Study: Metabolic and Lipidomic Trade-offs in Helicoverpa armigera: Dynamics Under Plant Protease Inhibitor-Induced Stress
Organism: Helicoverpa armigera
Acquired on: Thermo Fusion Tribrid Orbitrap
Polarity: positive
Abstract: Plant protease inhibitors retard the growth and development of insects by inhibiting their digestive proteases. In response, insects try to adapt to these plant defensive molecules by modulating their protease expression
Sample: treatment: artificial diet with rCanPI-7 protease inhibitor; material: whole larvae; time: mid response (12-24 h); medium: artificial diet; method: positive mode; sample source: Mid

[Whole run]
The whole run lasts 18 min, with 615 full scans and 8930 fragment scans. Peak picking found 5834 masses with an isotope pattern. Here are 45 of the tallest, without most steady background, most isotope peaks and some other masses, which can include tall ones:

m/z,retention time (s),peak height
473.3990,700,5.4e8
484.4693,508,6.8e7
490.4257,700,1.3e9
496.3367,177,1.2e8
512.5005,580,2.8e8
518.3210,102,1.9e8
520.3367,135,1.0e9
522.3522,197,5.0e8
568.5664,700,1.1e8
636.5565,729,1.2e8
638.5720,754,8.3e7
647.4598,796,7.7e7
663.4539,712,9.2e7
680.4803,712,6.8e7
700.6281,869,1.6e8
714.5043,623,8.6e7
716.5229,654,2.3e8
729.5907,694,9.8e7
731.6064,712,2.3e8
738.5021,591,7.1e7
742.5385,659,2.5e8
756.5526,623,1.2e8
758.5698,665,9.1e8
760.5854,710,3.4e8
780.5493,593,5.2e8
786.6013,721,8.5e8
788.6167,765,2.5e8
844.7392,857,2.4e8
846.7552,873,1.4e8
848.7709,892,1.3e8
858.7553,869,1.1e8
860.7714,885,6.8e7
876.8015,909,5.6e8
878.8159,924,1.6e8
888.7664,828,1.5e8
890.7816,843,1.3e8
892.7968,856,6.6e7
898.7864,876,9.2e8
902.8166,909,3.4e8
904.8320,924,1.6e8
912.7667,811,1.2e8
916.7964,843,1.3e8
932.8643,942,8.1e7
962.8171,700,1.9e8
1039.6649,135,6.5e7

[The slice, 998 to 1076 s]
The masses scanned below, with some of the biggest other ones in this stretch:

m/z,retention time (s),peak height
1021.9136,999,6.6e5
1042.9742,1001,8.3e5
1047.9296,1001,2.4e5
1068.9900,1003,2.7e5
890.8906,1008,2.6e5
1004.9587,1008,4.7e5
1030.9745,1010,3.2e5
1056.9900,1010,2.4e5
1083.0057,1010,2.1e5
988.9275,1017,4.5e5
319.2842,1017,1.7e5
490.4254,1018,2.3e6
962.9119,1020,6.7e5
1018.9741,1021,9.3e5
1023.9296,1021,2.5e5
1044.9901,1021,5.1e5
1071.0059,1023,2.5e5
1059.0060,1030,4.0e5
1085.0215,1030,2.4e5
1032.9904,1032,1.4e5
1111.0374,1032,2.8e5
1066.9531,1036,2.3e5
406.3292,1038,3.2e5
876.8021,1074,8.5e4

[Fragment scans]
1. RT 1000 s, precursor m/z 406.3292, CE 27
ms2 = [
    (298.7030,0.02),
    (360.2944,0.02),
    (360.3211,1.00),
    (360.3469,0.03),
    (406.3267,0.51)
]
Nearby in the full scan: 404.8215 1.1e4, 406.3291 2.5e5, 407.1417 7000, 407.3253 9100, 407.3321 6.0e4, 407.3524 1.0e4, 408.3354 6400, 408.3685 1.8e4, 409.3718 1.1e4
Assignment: Best ion formula, uncertain: C23H45NNaO3+. A better scan would help confirm this. Confidence 0.84.
Candidates for C23H45NO3 [M+Na]+, with the chance of each:
  Serinolamide A, CCCCCCCCCCCCCC=CCCC(=O)N(C)C(CO)COC 12%
  not listed 88%
Peak formulas, by exact mass:
  m/z 360.3211 C22H43NNaO+
  m/z 406.3267 C23H45NNaO3+ precursor

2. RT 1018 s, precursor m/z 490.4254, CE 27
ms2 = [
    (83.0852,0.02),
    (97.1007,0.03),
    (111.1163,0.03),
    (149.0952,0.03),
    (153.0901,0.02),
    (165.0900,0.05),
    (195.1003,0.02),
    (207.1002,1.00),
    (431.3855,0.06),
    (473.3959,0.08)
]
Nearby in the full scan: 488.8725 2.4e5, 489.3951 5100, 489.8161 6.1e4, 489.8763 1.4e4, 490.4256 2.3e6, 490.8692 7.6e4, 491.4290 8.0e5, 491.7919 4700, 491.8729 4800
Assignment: [M+NH4]+ of C31H52O3. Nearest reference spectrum alpha-TOCHOPHERYL ACETATE, CC(=O)Oc1c(C)c(C)c2c(c1C)CCC(C)(CCCC(C)CCCC(C)CCCC(C)C)O2; the fit is partial, so an isomer is as likely. Chain, branch and double-bond positions are not determined. Belongs to Prenol lipids.
Peak formulas, by exact mass:
  m/z 83.0852 C6H11+
  m/z 97.1007 C7H13+
  m/z 111.1163 C8H15+
  m/z 149.0952 C10H13O+
  m/z 153.0901 C9H13O2+
  m/z 165.0900 C10H13O2+
  m/z 195.1003 C11H15O3+
  m/z 207.1002 C12H15O3+
  m/z 431.3855 C29H51O2+

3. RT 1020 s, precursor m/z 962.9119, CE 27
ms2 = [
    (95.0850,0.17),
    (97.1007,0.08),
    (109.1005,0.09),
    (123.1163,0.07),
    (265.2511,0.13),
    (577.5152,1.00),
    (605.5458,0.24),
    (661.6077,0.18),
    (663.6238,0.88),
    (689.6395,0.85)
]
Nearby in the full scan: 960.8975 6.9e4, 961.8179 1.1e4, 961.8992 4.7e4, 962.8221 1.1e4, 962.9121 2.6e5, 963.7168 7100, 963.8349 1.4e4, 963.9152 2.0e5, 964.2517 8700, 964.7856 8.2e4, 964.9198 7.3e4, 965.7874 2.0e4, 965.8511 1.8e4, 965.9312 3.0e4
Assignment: [M+NH4]+ of TG 58:1, C61H116O6 (rule-based lipid annotation). Sum composition; the individual chains are not resolved.
Peak formulas, by exact mass:
  m/z 95.0850 C7H11+
  m/z 97.1007 C7H13+
  m/z 109.1005 C8H13+
  m/z 123.1163 C9H15+
  m/z 265.2511 C18H33O+
  m/z 577.5152 C37H69O4+
  m/z 605.5458 C39H73O4+
  m/z 661.6077 C43H81O4+
  m/z 663.6238 C43H83O4+
  m/z 689.6395 C45H85O4+

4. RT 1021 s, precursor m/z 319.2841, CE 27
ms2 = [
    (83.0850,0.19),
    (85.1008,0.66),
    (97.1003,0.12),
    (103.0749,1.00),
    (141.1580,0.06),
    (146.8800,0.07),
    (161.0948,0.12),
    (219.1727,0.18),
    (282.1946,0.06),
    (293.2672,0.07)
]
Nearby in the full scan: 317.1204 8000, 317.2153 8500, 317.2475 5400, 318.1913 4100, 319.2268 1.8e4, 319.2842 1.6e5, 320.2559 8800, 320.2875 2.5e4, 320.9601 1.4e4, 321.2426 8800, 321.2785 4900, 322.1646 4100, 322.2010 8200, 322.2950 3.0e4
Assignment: Ion C18H39O4+, likely [M+H]+ of C18H38O4; structure open. Confidence 0.93. Likely class: Organooxygen compounds.
Candidates for C18H38O4 [M+H]+, with the chance of each:
  1-[2-[2-(2-methoxyethoxy)ethoxy]ethoxy]undecane, CCCCCCCCCCCOCCOCCOCCOC 11%
  not listed 89%
Peak formulas, by exact mass:
  m/z 83.0850 C6H11+
  m/z 85.1008 C6H13+
  m/z 97.1003 C7H13+
  m/z 103.0749 C5H11O2+

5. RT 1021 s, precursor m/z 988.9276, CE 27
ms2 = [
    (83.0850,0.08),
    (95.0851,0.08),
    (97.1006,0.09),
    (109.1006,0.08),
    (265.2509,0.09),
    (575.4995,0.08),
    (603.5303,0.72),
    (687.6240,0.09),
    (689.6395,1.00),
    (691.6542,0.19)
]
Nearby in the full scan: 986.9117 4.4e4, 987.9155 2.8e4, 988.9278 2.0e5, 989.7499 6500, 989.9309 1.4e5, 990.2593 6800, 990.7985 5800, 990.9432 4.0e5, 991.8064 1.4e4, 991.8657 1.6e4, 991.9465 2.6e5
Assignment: triacylglycerol; TG 60:2; C63H118O6; [M+NH4]+. Sum composition; the individual chains are not resolved.
Peak formulas, by exact mass:
  m/z 83.0850 C6H11+
  m/z 95.0851 C7H11+
  m/z 97.1006 C7H13+
  m/z 109.1006 C8H13+
  m/z 265.2509 C18H33O+
  m/z 575.4995 C37H67O4+
  m/z 603.5303 C39H71O4+
  m/z 687.6240 C45H83O4+
  m/z 689.6395 C45H85O4+
  m/z 691.6542 C45H87O4+

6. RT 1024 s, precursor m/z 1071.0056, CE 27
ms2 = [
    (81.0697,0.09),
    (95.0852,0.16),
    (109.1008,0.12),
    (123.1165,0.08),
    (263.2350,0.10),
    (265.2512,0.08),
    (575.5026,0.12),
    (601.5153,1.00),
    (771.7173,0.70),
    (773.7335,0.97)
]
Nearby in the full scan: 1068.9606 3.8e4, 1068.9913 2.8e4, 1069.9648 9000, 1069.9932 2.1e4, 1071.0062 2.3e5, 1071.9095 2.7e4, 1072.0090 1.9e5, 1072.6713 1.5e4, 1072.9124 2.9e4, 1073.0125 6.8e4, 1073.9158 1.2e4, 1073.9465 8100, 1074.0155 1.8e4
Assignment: Ion C69H132NO6+, likely [M+NH4]+ of C69H128O6; structure open. Confidence 0.98. Likely class: Glycerolipids.
Peak formulas, by exact mass:
  m/z 81.0697 C6H9+
  m/z 95.0852 C7H11+
  m/z 109.1008 C8H13+
  m/z 123.1165 C9H15+
  m/z 263.2350 C18H31O+
  m/z 265.2512 C18H33O+
  m/z 601.5153 C39H69O4+
  m/z 771.7173 C51H95O4+
  m/z 773.7335 C51H97O4+

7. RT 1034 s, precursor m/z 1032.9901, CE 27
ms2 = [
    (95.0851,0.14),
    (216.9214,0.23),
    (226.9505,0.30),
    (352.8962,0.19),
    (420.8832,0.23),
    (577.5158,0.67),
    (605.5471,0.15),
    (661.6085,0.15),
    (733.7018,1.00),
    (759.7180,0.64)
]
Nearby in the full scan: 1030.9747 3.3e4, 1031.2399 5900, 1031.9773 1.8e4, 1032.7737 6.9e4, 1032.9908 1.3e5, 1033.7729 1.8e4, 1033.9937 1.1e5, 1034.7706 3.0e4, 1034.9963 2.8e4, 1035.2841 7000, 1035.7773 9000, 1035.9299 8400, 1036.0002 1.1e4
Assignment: Ion C66H130NO6+, likely [M+NH4]+ of C66H126O6; structure open. Confidence 0.93. Likely class: Glycerolipids.
Peak formulas, by exact mass:
  m/z 95.0851 C7H11+
  m/z 577.5158 C37H69O4+
  m/z 605.5471 C39H73O4+
  m/z 661.6085 C43H81O4+
  m/z 733.7018 C48H93O4+
  m/z 759.7180 C50H95O4+

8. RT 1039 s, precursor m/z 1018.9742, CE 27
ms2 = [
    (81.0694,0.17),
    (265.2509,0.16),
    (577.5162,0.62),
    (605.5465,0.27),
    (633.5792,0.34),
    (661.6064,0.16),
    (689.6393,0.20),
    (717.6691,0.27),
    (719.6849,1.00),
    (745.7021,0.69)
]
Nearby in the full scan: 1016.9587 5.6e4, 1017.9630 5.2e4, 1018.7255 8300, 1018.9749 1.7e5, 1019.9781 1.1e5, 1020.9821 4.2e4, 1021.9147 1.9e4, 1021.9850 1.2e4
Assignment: Level 3: TG 62:1 | C65H124O6 | [M+NH4]+.
Peak formulas, by exact mass:
  m/z 81.0694 C6H9+
  m/z 265.2509 C18H33O+
  m/z 577.5162 C37H69O4+
  m/z 605.5465 C39H73O4+
  m/z 633.5792 C41H77O4+
  m/z 661.6064 C43H81O4+
  m/z 689.6393 C45H85O4+
  m/z 717.6691 C47H89O4+
  m/z 719.6849 C47H91O4+
  m/z 745.7021 C49H93O4+

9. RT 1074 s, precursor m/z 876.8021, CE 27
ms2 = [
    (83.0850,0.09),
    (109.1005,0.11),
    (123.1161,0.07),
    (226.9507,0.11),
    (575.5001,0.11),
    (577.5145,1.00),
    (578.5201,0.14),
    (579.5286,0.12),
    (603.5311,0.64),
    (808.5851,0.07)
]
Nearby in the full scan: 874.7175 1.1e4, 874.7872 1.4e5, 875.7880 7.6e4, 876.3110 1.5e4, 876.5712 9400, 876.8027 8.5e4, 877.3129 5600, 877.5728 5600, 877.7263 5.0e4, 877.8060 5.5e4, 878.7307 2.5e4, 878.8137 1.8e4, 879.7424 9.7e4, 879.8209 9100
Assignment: Level 3: TG 52:2 | C55H102O6 | [M+NH4]+. Sum composition; the individual chains are not resolved.
Peak formulas, by exact mass:
  m/z 83.0850 C6H11+
  m/z 109.1005 C8H13+
  m/z 123.1161 C9H15+
  m/z 575.5001 C37H67O4+
  m/z 577.5145 C37H69O4+
  m/z 579.5286 C37H71O4+
  m/z 603.5311 C39H71O4+

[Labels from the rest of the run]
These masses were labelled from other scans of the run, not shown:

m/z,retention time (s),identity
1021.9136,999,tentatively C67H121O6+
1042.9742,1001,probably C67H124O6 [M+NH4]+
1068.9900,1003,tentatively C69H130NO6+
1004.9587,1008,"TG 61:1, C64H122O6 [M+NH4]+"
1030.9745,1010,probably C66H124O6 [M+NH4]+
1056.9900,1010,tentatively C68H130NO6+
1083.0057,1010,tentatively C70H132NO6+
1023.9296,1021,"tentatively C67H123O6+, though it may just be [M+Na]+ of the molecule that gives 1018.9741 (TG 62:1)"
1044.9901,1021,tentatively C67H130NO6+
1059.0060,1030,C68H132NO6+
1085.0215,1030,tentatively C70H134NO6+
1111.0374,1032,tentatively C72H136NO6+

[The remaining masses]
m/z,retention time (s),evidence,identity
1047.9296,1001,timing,probably [M+Na]+ of the molecule that gives 1042.9742 (C67H124O6)
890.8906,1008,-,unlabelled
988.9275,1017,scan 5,"TG 60:2, C63H118O6 [M+NH4]+"
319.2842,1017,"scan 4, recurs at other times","probably C18H38O4 [M+H]+ (perhaps background, or a peak's tail)"
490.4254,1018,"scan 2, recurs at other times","tentatively alpha-TOCHOPHERYL ACETATE or an isomer, C31H52O3 [M+NH4]+ (perhaps background, or a peak's tail)"
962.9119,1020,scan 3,"TG 58:1, C61H116O6 [M+NH4]+"
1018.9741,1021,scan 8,"TG 62:1, C65H124O6 [M+NH4]+"
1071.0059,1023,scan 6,probably C69H128O6 [M+NH4]+
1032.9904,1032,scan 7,probably C66H126O6 [M+NH4]+
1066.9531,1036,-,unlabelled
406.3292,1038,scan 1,tentatively C23H45NNaO3+
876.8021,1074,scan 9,"TG 52:2, C55H102O6 [M+NH4]+"

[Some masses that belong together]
- At 1001 s, 2 masses probably come from one molecule, C67H124O6: 1042.9742 [M+NH4]+ and 1047.9296 [M+Na]+.